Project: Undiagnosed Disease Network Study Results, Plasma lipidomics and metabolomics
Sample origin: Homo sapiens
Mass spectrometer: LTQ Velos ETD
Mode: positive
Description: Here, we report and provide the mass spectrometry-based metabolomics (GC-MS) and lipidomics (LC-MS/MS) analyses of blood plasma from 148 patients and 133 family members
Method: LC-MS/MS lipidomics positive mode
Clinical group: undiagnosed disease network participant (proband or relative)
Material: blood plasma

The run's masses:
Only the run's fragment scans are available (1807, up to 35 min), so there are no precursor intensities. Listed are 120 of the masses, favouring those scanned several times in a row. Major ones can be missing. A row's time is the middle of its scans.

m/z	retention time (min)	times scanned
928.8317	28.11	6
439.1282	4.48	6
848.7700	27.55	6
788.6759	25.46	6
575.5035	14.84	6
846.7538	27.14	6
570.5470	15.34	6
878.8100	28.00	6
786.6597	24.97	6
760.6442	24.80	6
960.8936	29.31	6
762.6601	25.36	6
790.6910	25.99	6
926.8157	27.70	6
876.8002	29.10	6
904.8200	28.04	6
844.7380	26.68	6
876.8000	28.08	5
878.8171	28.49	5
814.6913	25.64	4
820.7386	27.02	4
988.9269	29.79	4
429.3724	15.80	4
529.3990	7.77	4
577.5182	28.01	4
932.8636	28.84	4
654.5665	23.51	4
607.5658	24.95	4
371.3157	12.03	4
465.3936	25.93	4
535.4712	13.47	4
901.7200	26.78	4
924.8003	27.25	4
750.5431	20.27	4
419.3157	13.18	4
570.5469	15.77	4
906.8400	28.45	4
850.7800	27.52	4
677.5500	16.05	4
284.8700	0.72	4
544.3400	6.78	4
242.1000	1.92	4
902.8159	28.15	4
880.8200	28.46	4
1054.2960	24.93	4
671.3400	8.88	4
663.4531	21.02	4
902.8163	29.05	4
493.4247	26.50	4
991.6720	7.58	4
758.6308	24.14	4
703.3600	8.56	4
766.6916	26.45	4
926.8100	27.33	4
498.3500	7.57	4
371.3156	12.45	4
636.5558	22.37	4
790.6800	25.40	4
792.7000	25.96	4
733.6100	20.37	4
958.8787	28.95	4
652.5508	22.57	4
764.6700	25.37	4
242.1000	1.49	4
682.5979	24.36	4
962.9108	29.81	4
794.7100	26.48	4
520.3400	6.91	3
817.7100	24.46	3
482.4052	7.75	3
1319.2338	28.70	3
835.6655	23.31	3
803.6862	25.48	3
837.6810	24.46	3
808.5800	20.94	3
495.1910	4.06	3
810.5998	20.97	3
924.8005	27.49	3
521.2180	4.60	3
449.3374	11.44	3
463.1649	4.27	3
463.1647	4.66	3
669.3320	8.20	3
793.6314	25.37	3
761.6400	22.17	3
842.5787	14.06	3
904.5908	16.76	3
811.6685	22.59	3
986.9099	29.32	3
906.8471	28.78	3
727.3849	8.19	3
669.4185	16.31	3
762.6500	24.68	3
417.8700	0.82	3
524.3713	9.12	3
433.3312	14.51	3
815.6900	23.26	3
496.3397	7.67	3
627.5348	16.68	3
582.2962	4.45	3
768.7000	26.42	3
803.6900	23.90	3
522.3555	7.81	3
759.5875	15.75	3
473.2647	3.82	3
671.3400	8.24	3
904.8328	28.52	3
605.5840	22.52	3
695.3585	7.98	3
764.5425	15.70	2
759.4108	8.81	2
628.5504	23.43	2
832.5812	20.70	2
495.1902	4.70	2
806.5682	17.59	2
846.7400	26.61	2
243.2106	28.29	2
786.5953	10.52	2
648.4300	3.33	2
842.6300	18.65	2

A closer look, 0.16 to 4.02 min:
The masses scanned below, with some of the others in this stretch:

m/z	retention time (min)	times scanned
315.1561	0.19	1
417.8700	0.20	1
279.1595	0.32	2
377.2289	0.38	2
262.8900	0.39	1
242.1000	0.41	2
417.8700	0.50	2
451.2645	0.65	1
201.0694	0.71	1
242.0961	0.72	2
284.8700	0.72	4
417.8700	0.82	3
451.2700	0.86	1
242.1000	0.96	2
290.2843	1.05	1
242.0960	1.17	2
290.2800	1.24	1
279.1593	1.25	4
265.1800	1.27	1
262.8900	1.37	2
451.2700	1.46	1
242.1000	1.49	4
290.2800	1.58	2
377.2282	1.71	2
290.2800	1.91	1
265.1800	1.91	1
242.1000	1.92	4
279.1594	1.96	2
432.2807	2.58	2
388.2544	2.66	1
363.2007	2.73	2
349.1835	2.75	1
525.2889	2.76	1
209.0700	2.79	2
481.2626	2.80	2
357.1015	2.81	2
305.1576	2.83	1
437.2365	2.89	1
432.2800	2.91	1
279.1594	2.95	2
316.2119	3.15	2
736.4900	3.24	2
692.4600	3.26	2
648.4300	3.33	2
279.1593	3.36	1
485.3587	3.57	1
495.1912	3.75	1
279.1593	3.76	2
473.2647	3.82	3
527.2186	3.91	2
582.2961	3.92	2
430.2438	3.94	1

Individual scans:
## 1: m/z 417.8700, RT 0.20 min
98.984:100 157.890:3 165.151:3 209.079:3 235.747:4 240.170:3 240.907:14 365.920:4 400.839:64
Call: Reads as inorganic or metal-containing ion.

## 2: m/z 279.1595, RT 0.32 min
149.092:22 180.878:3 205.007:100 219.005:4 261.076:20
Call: Tentative composition C16H23O4+. A better scan would help confirm this. Some main peaks are unassigned, so the spectrum may be mixed.

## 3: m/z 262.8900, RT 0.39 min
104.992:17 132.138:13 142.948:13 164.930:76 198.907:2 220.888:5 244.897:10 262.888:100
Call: Reads as inorganic or metal-containing ion.

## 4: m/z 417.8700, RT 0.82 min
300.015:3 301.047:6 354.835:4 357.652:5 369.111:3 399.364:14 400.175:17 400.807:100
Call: Reads as inorganic or metal-containing ion. A better scan would help confirm this.

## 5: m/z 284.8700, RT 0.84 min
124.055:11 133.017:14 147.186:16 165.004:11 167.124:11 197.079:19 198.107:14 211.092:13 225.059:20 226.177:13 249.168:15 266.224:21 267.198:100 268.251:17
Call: Reads as inorganic or metal-containing ion. A better scan would help confirm this.

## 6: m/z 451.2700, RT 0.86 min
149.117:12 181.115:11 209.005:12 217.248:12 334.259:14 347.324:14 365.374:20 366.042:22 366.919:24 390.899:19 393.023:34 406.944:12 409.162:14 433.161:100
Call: Fragments with one fitting formula: 149.117 C7H17O3+. No confident formula. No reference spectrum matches.

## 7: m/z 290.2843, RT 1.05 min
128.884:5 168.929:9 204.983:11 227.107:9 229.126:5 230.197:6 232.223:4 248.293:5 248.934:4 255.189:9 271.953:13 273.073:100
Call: Tentative composition C20H36N+. Some main peaks are unassigned, so the spectrum may be mixed.

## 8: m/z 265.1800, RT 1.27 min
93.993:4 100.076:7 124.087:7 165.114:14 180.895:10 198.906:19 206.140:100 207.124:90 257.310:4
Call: Fragments with one fitting formula: 100.076 C5H10NO+. No confident formula. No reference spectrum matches.

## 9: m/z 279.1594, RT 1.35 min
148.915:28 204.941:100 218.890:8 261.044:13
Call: Tentative composition C16H23O4+. A better scan would help confirm this. Some main peaks are unassigned, so the spectrum may be mixed.

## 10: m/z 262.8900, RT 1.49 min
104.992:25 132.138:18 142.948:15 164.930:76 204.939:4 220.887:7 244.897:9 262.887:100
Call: Reads as inorganic or metal-containing ion.

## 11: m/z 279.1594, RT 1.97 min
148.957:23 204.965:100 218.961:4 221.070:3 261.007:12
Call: Ion formula C16H23O4+; adduct and structure open. A better scan would help confirm this. Some main peaks are unassigned, so the spectrum may be mixed.

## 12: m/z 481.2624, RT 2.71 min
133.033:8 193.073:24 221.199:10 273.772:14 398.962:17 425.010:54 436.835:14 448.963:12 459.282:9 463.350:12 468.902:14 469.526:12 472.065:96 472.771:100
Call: Tentative composition C20H42NaO11+. This ion alone may not settle the call.

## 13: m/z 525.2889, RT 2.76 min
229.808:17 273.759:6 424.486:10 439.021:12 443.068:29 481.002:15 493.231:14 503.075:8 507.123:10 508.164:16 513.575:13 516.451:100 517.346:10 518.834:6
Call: Tentative composition C22H46NaO12+. This ion alone may not settle the call.

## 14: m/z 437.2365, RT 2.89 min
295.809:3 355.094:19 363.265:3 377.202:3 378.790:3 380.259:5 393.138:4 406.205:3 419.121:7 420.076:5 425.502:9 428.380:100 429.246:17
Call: Ion formula C18H38NaO10+; adduct and structure open. This ion alone may not settle the call. Some main peaks are unassigned, so the spectrum may be mixed.

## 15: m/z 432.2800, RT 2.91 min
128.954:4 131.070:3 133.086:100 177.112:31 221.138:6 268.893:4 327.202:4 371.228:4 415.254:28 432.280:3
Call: Best structure, with high confidence: Nonaethylene glycol, OCCOCCOCCOCCOCCOCCOCCOCCOCCO (C18H38O10, [M+NH4]+). Class: Organooxygen compounds.
Possible structures for C18H38O10 [M+NH4]+ (probability): Nonaethylene glycol, OCCOCCOCCOCCOCCOCCOCCOCCOCCO (92%); none of these (8%)
Assigned peaks: 133.086 = C6H13O3+ from *CCOCCOCCO; 177.112 = C8H17O4+ from *CCOCCOCCOCCO; 221.138 = C10H21O5+ from *CCOCCOCCOCCOCCO; 371.228 = C16H35O9+ from *OCCOCCOCCOCCOCCOCCOCCOCCO; 415.254 = C18H39O10+ loss of NH3; 432.280 = C18H42NO10+ (precursor)

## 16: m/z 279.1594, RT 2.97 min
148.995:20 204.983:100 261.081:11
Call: Ion formula C16H23O4+; adduct and structure open. A better scan would help confirm this. Some main peaks are unassigned, so the spectrum may be mixed.

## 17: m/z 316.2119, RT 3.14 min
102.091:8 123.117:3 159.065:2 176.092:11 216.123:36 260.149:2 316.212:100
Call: [M+H]+ of C16H29NO5; best candidate, uncertain: COC(=O)CCC(=O)OCCN1C(C)(C)CC(O)CC1(C)C.
Possible structures for C16H29NO5 [M+H]+ (probability): COC(=O)CCC(=O)OCCN1C(C)(C)CC(O)CC1(C)C (64%); C=C(CC(=O)OC)OOCCN1C(C)(C)CC(O)CC1(C)C (6%); COC(=O)CCC(=O)OCCN1C(C)(C)CCC(O)C1(C)C (3%); none of these (27%)
Assigned peaks: 102.091 = C5H12NO+; 123.117 = C9H15+ loss of C7H15NO5; 159.065 = C7H11O4+ loss of C9H19NO; 176.092 = C7H14NO4+ loss of C9H16O; 216.123 = C10H18NO4+ loss of C6H12O; 260.149 = C12H22NO5+ loss of C4H8; 316.212 = C16H30NO5+ (precursor)

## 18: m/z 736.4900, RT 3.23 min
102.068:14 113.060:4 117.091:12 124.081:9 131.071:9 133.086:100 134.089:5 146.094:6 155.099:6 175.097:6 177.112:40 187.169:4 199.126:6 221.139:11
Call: Fragments with one fitting formula: 133.086 C6H13O3+, 131.071 C6H11O3+, 117.091 C6H13O2+. No confident formula. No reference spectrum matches.

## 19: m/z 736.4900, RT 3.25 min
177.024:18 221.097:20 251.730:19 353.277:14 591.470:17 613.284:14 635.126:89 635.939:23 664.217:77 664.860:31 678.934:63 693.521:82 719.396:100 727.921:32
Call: Tentative composition C41H71NO8P+. Some main peaks are unassigned, so the spectrum may be mixed.

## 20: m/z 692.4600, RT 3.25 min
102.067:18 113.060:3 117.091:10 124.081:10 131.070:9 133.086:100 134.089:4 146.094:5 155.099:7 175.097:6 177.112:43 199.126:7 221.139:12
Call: Fragments with one fitting formula: 133.086 C6H13O3+, 131.070 C6H11O3+, 117.091 C6H13O2+. No confident formula. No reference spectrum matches.

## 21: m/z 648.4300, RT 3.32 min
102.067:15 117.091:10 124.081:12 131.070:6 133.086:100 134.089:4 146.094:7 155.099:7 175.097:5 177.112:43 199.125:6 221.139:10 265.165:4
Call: Fragments with one fitting formula: 133.086 C6H13O3+, 131.070 C6H11O3+, 117.091 C6H13O2+. No confident formula. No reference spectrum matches.

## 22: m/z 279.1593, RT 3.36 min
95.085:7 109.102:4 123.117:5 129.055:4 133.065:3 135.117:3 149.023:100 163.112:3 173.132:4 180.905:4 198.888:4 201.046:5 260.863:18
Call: Ion C16H23O4+, likely [M+H]+ of C16H22O4; structure open. Class: Benzene and substituted derivatives.
Assigned peaks: 95.085 = C7H11+ loss of C9H12O4; 123.117 = C9H15+ loss of C7H8O4; 149.023 = C8H5O3+ loss of C8H18O

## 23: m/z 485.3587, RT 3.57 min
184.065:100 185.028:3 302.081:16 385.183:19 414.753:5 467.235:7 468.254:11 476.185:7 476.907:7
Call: Ion formula C26H49N2O6+; adduct and structure open. A better scan would help confirm this. Some main peaks are unassigned, so the spectrum may be mixed.

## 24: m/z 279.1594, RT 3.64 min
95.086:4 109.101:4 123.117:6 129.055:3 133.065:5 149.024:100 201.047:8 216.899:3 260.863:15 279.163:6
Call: Ion C16H23O4+, likely [M+H]+ of C16H22O4; structure open. Class: Benzene and substituted derivatives. A better scan would help confirm this.
Possible structures for C16H22O4 [M+H]+ (probability): Dibutyl phthalate, CCCCOC(=O)c1ccccc1C(=O)OCCCC (8%); Diisobutyl phthalate, CC(C)COC(=O)c1ccccc1C(=O)OCC(C)C (3%); Octyl hydrogen phthalate, CCCCCCCCOC(=O)c1ccccc1C(=O)O (3%); none of these (86%)
Assigned peaks: 123.117 = C9H15+ loss of C7H8O4; 133.065 = C9H9O+ loss of C7H14O3; 149.024 = C8H5O3+ loss of C8H18O

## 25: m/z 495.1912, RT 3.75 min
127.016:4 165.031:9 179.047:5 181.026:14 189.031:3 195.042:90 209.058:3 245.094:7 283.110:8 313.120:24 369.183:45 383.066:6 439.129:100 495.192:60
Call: Neutral losses: C4H8 to 439.129. Candidate ion formulas, none certain: C21H37O9P2+ 0.77. The first would be C21H36O9P2 as [M+H]+. Under C21H37O9P2+: assigned ions: 439.129 C17H29O9P2+, 383.066 C13H21O9P2+, 369.183 C19H30O5P+, 313.120 C15H22O5P+, 283.110 C14H20O4P+, 245.094 C11H18O4P+, 195.042 C6H12O5P+, 181.026 C5H10O5P+, 179.047 C6H12O4P+, 165.031 C5H10O4P+, 127.016 C2H8O4P+. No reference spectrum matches.

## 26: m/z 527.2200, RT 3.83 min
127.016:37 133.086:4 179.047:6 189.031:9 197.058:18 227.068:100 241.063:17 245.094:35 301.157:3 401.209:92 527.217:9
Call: Ion C22H41O10P2+, likely [M+H]+ of C22H40O10P2; structure open.
Possible structures for C22H40O10P2 [M+H]+ (probability): COP(=O)(OC)OCC(CO)(CO)COP(=O)(OC)Oc1ccc(C(C)(C)C)cc1C(C)(C)C (in silico) (14%); none of these (86%)
Assigned peaks: 127.016 = C2H8O4P+; 179.047 = C6H12O4P+; 189.031 = C7H10O4P+; 197.058 = C6H14O5P+; 227.068 = C7H16O6P+; 241.063 = C11H14O4P+; 245.094 = C11H18O4P+; 401.209 = C20H34O6P+ loss of C2H7O4P; 527.217 = C22H41O10P2+ (precursor)

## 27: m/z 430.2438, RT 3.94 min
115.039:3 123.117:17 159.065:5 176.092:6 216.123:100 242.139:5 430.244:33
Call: [M+H]+ of C21H35NO8, probably COC(=O)CCC(=O)OCCN1C(C)(C)CC(OC(=O)CCC(=O)OC)CC1(C)C. Class: Carboxylic acids and derivatives.
Possible structures for C21H35NO8 [M+H]+ (probability): COC(=O)CCC(=O)OCCN1C(C)(C)CC(OC(=O)CCC(=O)OC)CC1(C)C (76%); none of these (24%)
Assigned peaks: 123.117 = C9H15+; 159.065 = C7H11O4+ from *CCOC(=O)CCC(=O)OC; 176.092 = C7H14NO4+; 216.123 = C10H18NO4+; 242.139 = C12H20NO4+ loss of C9H16O4; 430.244 = C21H36NO8+ (precursor)

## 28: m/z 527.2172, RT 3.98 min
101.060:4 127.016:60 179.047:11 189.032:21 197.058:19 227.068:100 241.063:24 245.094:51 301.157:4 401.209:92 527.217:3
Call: Ion C22H41O10P2+, likely [M+H]+ of C22H40O10P2; structure open.
Possible structures for C22H40O10P2 [M+H]+ (probability): COP(=O)(OC)OCC(CO)(CO)COP(=O)(OC)Oc1ccc(C(C)(C)C)cc1C(C)(C)C (in silico) (14%); none of these (86%)
Assigned peaks: 127.016 = C2H8O4P+; 179.047 = C6H12O4P+; 189.032 = C7H10O4P+; 197.058 = C6H14O5P+; 227.068 = C7H16O6P+; 241.063 = C11H14O4P+; 245.094 = C11H18O4P+; 401.209 = C20H34O6P+ loss of C2H7O4P; 527.217 = C22H41O10P2+ (precursor)

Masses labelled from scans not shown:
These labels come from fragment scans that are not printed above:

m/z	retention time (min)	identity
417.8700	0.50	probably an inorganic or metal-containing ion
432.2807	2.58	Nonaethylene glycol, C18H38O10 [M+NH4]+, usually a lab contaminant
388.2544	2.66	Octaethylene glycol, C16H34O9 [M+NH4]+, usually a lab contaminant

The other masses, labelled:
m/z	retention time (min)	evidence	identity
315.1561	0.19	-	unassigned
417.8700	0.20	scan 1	probably an inorganic or metal-containing ion
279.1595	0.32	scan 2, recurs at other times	tentatively C16H23O4+ (the spectrum may be mixed) (perhaps background, or a peak's tail)
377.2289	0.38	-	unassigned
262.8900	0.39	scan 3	probably an inorganic or metal-containing ion
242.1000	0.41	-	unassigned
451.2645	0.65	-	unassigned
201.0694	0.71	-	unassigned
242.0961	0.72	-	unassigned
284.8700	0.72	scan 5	probably an inorganic or metal-containing ion
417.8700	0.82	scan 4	probably an inorganic or metal-containing ion
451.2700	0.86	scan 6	unassigned
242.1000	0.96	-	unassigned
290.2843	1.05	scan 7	tentatively C20H36N+ (the spectrum may be mixed)
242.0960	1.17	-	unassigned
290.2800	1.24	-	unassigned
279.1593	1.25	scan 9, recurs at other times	tentatively C16H23O4+ (the spectrum may be mixed) (perhaps background, or a peak's tail)
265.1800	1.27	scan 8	unassigned
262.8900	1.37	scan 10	probably an inorganic or metal-containing ion
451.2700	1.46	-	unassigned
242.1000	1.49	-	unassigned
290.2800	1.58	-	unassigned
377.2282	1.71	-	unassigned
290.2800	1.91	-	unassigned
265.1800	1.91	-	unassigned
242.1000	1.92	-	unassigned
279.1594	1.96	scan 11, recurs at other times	probably C16H23O4+ (the spectrum may be mixed) (perhaps background, or a peak's tail)
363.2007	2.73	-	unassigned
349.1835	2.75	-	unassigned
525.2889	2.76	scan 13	tentatively C22H46NaO12+
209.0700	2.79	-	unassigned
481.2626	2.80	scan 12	tentatively C20H42NaO11+
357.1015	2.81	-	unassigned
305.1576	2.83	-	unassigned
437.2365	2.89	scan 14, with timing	probably [M+Na]+ of the molecule that gives 432.2800 (Nonaethylene glycol), usually a lab contaminant
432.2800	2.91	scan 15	Nonaethylene glycol, C18H38O10 [M+NH4]+, usually a lab contaminant
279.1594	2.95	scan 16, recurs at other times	probably C16H23O4+ (the spectrum may be mixed) (perhaps background, or a peak's tail)
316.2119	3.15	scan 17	tentatively COC(=O)CCC(=O)OCCN1C(C)(C)CC(O)CC1(C)C, C16H29NO5 [M+H]+, usually a lab contaminant
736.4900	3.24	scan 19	tentatively C41H71NO8P+ (the spectrum may be mixed)
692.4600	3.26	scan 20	unassigned
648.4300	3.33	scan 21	unassigned
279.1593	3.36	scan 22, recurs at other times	probably C16H22O4 [M+H]+ (perhaps background, or a peak's tail)
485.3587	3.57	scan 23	probably C26H49N2O6+ (the spectrum may be mixed)
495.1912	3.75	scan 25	unassigned
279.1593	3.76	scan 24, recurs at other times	probably C16H22O4 [M+H]+ (perhaps background, or a peak's tail)
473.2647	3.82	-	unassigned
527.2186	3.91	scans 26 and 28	probably C22H40O10P2 [M+H]+
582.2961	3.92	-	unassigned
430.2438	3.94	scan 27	likely COC(=O)CCC(=O)OCCN1C(C)(C)CC(OC(=O)CCC(=O)OC)CC1(C)C, C21H35NO8 [M+H]+, usually a lab contaminant

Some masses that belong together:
- At 2.91 min, 2 masses probably come from one molecule, Nonaethylene glycol (C18H38O10), usually a lab contaminant: 432.2800 [M+NH4]+ and 437.2365 [M+Na]+.